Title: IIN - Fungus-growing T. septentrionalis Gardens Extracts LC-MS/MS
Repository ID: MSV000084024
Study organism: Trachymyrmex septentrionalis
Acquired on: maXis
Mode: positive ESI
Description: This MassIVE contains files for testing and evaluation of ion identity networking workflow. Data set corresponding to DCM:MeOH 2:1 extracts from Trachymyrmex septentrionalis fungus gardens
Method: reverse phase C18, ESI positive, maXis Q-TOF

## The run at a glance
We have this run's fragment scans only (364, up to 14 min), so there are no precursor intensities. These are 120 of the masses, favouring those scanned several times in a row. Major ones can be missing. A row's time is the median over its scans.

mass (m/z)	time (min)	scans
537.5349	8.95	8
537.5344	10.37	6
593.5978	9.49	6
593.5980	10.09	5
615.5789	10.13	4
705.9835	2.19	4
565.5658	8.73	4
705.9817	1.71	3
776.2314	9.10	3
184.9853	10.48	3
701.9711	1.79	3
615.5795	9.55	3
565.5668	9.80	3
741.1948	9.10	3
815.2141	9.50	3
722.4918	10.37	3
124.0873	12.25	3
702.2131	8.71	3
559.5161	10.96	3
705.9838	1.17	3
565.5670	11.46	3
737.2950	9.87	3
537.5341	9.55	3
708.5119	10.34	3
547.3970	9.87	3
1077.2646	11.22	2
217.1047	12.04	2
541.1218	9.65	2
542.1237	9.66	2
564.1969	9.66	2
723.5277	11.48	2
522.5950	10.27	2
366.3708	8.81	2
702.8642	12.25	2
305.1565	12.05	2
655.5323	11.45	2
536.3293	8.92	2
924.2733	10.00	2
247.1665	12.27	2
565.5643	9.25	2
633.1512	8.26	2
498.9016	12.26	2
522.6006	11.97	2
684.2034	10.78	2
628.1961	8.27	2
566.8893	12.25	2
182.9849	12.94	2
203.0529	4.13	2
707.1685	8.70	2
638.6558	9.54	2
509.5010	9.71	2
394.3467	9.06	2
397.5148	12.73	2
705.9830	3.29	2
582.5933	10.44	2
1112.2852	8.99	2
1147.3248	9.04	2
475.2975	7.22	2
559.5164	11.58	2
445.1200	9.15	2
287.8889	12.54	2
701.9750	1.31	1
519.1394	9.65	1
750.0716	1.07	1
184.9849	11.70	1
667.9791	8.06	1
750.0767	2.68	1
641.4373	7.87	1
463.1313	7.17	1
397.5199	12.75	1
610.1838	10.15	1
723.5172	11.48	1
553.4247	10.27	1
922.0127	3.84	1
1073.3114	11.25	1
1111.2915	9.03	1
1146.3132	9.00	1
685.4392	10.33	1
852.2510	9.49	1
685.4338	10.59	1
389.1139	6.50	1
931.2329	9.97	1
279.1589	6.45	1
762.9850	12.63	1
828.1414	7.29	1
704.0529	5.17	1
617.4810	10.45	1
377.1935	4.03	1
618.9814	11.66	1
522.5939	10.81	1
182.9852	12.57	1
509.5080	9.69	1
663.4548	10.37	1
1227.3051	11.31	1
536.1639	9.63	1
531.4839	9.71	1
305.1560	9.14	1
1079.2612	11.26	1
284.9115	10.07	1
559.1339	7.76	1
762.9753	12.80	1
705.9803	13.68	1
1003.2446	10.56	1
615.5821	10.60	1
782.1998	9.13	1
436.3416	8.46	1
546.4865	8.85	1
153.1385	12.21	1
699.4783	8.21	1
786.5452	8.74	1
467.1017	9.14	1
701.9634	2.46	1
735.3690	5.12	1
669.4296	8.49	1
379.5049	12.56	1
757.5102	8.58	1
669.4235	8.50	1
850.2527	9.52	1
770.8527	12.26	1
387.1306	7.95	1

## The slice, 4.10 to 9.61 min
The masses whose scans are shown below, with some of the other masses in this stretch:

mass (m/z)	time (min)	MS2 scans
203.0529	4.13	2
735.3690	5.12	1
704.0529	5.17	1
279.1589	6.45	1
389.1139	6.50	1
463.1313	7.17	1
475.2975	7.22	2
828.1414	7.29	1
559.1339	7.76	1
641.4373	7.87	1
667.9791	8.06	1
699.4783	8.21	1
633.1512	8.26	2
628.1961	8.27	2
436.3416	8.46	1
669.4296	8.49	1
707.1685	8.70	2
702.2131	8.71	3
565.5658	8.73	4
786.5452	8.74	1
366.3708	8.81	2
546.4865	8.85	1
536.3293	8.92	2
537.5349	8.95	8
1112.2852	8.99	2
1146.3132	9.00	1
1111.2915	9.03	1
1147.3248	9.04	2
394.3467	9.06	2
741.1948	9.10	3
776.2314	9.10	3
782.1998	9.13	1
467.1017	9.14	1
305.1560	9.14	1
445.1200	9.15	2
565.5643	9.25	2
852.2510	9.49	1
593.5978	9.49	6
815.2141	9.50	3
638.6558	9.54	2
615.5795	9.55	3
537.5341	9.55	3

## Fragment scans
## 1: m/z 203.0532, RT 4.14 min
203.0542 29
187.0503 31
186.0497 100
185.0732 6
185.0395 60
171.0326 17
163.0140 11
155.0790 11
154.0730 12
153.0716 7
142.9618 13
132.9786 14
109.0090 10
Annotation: The ion is C12H11OS+. A better scan would help confirm this.

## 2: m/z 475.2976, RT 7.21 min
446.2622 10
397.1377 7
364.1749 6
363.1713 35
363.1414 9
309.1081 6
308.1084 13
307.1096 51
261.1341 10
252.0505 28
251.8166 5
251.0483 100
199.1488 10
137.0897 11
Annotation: Likely formula C28H43O4P ([M+H]+, ion C28H44O4P+).

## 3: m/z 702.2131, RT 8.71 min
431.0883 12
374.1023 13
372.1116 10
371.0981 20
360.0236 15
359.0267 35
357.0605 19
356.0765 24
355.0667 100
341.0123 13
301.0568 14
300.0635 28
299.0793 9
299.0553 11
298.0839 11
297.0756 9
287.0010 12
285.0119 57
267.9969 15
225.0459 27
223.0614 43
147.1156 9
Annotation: Likely siloxane background ion. (p = 0.95)

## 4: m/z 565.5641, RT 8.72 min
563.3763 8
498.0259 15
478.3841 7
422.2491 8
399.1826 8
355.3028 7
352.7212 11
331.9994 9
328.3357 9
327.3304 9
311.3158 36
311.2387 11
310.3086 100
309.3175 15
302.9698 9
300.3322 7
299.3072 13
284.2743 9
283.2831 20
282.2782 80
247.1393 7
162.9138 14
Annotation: Candidate ion formulas, none certain: C36H73N2O2+ 0.21. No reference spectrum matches.

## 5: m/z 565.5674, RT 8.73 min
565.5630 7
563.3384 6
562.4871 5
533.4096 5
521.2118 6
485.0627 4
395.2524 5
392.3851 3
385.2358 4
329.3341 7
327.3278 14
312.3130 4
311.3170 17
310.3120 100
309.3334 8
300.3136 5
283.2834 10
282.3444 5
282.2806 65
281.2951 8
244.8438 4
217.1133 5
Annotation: Candidate ion formulas, none certain: C36H73N2O2+ 0.26. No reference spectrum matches.

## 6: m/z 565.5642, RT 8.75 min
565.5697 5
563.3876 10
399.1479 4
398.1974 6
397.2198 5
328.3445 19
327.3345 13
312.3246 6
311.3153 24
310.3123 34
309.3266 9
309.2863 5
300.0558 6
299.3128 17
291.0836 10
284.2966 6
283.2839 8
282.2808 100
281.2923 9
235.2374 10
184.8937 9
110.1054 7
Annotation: Best ion formula, uncertain: C36H73N2O2+. The call may need more than this one scan. (p = 0.73).
Ranked candidates for C36H72N2O2 [M+H]+:
- 0.10 N-[2-(hexadecanoylamino)ethyl]octadecanamide, CCCCCCCCCCCCCCCCCC(=O)NCCNC(=O)CCCCCCCCCCCCCCC
- 0.04 CCCCCCCCCCCCCCCC(=O)NCCN(CC)C(=O)CCCCCCCCCCCCCCC (in silico)
- 0.86 other
Peak formulas, by exact mass:
- 282.2808 C18H36NO+
- 284.2966 C18H38NO+
- 309.3266 C20H41N2+
- 310.3123 C20H40NO+
- 312.3246 C20H42NO+
- 327.3345 C20H43N2O+
- 565.5697 precursor

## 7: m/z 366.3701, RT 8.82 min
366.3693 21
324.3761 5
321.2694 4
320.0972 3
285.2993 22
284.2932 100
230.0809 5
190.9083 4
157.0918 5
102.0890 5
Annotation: The ion is C24H48NO+. A better scan would help confirm this. (p = 0.95).
Ranked candidates for C24H47NO [M+H]+:
- 0.21 N-cyclohexyloctadecanamide, CCCCCCCCCCCCCCCCCC(=O)NC1CCCCC1
- 0.03 N-(3-ethylcyclobutyl)octadecanamide, CCCCCCCCCCCCCCCCCC(=O)NC1CC(CC)C1
- 0.76 other
Peak formulas, by exact mass:
- 284.2932 C18H38NO+ loss of C6H10
- 366.3693 precursor

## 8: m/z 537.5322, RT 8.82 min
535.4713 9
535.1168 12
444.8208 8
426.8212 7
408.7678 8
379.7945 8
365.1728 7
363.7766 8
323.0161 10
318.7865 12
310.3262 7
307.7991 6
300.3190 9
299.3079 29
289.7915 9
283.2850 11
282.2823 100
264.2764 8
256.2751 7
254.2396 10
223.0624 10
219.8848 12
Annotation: Best ion formula, uncertain: C34H69N2O2+. Much of the strong signal is not assigned to this ion.

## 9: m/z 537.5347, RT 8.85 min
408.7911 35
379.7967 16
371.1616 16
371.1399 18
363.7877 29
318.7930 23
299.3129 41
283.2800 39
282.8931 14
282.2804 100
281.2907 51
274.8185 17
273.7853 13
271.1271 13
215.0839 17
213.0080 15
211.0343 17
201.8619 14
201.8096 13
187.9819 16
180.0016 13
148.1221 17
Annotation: Best ion formula, uncertain: C34H69N2O2+. Much of the strong signal is not assigned to this ion.

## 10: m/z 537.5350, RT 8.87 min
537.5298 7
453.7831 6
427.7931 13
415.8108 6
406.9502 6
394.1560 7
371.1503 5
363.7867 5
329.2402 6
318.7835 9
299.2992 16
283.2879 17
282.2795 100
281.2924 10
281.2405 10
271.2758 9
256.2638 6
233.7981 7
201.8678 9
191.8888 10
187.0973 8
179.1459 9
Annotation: Likely formula C34H68N2O2 ([M+H]+, ion C34H69N2O2+). (p = 0.81).
Ranked candidates for C34H68N2O2 [M+H]+:
- 0.21 N-[2-(hexadecanoylamino)ethyl]hexadecanamide, CCCCCCCCCCCCCCCC(=O)NCCNC(=O)CCCCCCCCCCCCCCC
- 0.04 2-hexyl-N-[2-(2-hexyldecanoylamino)ethyl]decanamide, CCCCCCCCC(CCCCCC)C(=O)NCCNC(=O)C(CCCCCC)CCCCCCCC
- 0.75 other
Peak formulas, by exact mass:
- 256.2638 C16H34NO+
- 271.2758 C16H35N2O+
- 282.2795 C18H36NO+
- 537.5298 precursor

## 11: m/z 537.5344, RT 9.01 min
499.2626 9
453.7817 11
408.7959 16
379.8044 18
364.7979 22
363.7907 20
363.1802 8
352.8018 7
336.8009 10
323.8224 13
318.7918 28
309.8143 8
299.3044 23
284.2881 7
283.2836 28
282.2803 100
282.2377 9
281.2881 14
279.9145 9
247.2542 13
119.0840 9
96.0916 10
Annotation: Best ion formula, uncertain: C34H69N2O2+. Much of the strong signal is not assigned to this ion.

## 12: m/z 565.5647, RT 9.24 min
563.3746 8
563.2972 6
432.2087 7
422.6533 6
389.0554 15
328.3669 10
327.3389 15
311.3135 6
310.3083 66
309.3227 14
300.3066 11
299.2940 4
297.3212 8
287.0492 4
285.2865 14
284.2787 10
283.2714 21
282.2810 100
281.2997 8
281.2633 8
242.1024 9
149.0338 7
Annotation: Best ion formula, uncertain: C36H73N2O2+. (p = 0.61).
Ranked candidates for C36H72N2O2 [M+H]+:
- 0.19 N-[2-(hexadecanoylamino)ethyl]octadecanamide, CCCCCCCCCCCCCCCCCC(=O)NCCNC(=O)CCCCCCCCCCCCCCC
- 0.07 N-[4-(hexadecanoylamino)butyl]hexadecanamide, CCCCCCCCCCCCCCCC(=O)NCCCCNC(=O)CCCCCCCCCCCCCCC
- 0.74 other
Peak formulas, by exact mass:
- 282.2810 C18H36NO+
- 299.2940 C19H39O2+
- 310.3083 C20H40NO+
- 327.3389 C20H43N2O+

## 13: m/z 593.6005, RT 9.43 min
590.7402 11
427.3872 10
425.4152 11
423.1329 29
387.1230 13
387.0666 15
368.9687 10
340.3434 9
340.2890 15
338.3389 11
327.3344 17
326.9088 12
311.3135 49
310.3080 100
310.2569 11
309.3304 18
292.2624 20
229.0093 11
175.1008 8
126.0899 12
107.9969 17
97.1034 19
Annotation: Best ion formula, uncertain: C38H77N2O2+. Much of the strong signal is not assigned to this ion.

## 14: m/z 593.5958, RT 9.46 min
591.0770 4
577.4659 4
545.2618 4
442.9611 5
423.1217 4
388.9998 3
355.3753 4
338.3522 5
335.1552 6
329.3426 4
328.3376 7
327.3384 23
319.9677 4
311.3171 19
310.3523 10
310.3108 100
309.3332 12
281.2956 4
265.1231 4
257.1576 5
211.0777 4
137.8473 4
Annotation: [M+H]+ of C38H76N2O2; a weak lead is CCCCCCCCCCCCCCCCCC(=O)NCCNC(=O)CCCCCCCCCCCCCCCCC or something close to it. (p = 0.68).
Peak formulas, by exact mass:
- 310.3108 C20H40NO+
- 327.3384 C20H43N2O+

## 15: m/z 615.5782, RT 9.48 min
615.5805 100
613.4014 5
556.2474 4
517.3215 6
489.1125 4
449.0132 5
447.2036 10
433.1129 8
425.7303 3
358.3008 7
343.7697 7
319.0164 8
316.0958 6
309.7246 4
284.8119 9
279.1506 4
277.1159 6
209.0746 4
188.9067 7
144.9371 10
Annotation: Elutes with scan 14, and together they fit one molecule, C38H76N2O2, as [M+H]+ there and [M+Na]+ here. So this ion is probably C38H76N2NaO2+.

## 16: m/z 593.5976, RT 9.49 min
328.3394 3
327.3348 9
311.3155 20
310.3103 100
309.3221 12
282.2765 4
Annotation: Likely formula C38H76N2O2 ([M+H]+, ion C38H77N2O2+). A better scan would help confirm this. (p = 0.76).
Ranked candidates for C38H76N2O2 [M+H]+:
- 0.31 CCCCCCCCCCCCCCCCCC(=O)NCCNC(=O)CCCCCCCCCCCCCCCCC
- 0.05 CC(C)CCCCCCCCCCCCCCC(=O)NCCNC(=O)CCCCCCCCCCCCCCC(C)C
- 0.64 other
Peak formulas, by exact mass:
- 310.3103 C20H40NO+
- 327.3348 C20H43N2O+

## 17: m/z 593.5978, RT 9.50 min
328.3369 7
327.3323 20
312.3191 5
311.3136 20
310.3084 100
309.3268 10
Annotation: Likely formula C38H76N2O2 ([M+H]+, ion C38H77N2O2+). A better scan would help confirm this. (p = 0.71).
Ranked candidates for C38H76N2O2 [M+H]+:
- 0.31 CCCCCCCCCCCCCCCCCC(=O)NCCNC(=O)CCCCCCCCCCCCCCCCC
- 0.05 CC(C)CCCCCCCCCCCCCCC(=O)NCCNC(=O)CCCCCCCCCCCCCCC(C)C
- 0.64 other
Peak formulas, by exact mass:
- 309.3268 C20H41N2+
- 310.3084 C20H40NO+

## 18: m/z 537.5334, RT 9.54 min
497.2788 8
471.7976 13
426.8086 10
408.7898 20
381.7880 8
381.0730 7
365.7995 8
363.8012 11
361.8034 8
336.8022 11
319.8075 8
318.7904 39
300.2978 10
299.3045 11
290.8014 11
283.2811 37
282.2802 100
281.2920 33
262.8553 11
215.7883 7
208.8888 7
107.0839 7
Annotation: Best ion formula, uncertain: C34H69N2O2+. Much of the strong signal is not assigned to this ion.

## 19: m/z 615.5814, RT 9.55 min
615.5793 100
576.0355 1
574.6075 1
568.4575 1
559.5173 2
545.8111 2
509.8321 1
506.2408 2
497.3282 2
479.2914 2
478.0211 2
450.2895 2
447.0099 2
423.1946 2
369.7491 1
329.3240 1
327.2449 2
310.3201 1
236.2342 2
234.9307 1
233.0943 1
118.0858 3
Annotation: Elutes with scan 14, and the two masses fit one molecule, C38H76N2O2, as [M+H]+ there and [M+Na]+ here. So this ion is probably C38H76N2NaO2+.

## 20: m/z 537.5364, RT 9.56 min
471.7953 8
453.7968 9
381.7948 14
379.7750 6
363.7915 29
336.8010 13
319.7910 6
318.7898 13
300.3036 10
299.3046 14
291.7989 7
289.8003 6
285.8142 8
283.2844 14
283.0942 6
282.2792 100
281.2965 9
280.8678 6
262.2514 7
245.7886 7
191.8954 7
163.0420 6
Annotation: Best ion formula, uncertain: C34H69N2O2+. (p = 0.58).
Ranked candidates for C34H68N2O2 [M+H]+:
- 0.38 N-[2-(hexadecanoylamino)ethyl]hexadecanamide, CCCCCCCCCCCCCCCC(=O)NCCNC(=O)CCCCCCCCCCCCCCC
- 0.62 other
Peak formulas, by exact mass:
- 262.2514 C18H32N+
- 281.2965 C18H37N2+
- 282.2792 C18H36NO+
- 299.3046 C18H39N2O+

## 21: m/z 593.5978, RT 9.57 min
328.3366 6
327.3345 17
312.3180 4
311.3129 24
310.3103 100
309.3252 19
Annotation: [M+H]+ of C38H76N2O2; probably CCCCCCCCCCCCCCCCCC(=O)NCCNC(=O)CCCCCCCCCCCCCCCCC or a near isomer. (p = 0.75).
Peak formulas, by exact mass:
- 309.3252 C20H41N2+
- 310.3103 C20H40NO+
- 327.3345 C20H43N2O+

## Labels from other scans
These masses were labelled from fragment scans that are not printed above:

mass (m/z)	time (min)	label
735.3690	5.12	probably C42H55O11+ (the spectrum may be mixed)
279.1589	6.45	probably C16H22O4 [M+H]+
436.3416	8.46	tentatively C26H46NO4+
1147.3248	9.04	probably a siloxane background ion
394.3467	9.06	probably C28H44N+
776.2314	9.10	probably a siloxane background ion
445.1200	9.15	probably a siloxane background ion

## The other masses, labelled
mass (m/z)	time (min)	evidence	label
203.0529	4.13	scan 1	probably C12H11OS+
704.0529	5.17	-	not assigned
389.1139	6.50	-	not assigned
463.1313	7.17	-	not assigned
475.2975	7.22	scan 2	probably C28H43O4P [M+H]+
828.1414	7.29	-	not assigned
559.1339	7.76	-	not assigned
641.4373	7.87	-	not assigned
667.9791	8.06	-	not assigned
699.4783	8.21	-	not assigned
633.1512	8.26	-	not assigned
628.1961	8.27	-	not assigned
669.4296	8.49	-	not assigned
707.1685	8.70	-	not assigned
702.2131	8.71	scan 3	probably a siloxane background ion
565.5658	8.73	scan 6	tentatively C36H73N2O2+
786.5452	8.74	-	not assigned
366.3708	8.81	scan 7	probably C24H48NO+
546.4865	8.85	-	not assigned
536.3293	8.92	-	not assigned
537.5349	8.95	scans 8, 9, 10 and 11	probably C34H68N2O2 [M+H]+
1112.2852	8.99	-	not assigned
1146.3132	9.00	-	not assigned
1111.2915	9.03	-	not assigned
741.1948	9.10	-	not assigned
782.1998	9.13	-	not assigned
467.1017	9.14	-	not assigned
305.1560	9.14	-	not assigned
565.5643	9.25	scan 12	tentatively C36H73N2O2+
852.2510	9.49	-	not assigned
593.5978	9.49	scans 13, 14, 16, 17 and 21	likely CCCCCCCCCCCCCCCCCC(=O)NCCNC(=O)CCCCCCCCCCCCCCCCC or an isomer, C38H76N2O2 [M+H]+, usually a lab contaminant
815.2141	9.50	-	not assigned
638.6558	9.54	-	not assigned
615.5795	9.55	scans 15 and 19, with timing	probably [M+Na]+ of the molecule that gives 593.5978 (C38H76N2O2), usually a lab contaminant
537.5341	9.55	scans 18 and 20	tentatively C34H69N2O2+ (the spectrum may be mixed)

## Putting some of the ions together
- At 9.49 min, 2 masses probably come from one molecule, likely CCCCCCCCCCCCCCCCCC(=O)NCCNC(=O)CCCCCCCCCCCCCCCCC or an isomer (C38H76N2O2), usually a lab contaminant: 593.5978 [M+H]+ and 615.5795 [M+Na]+.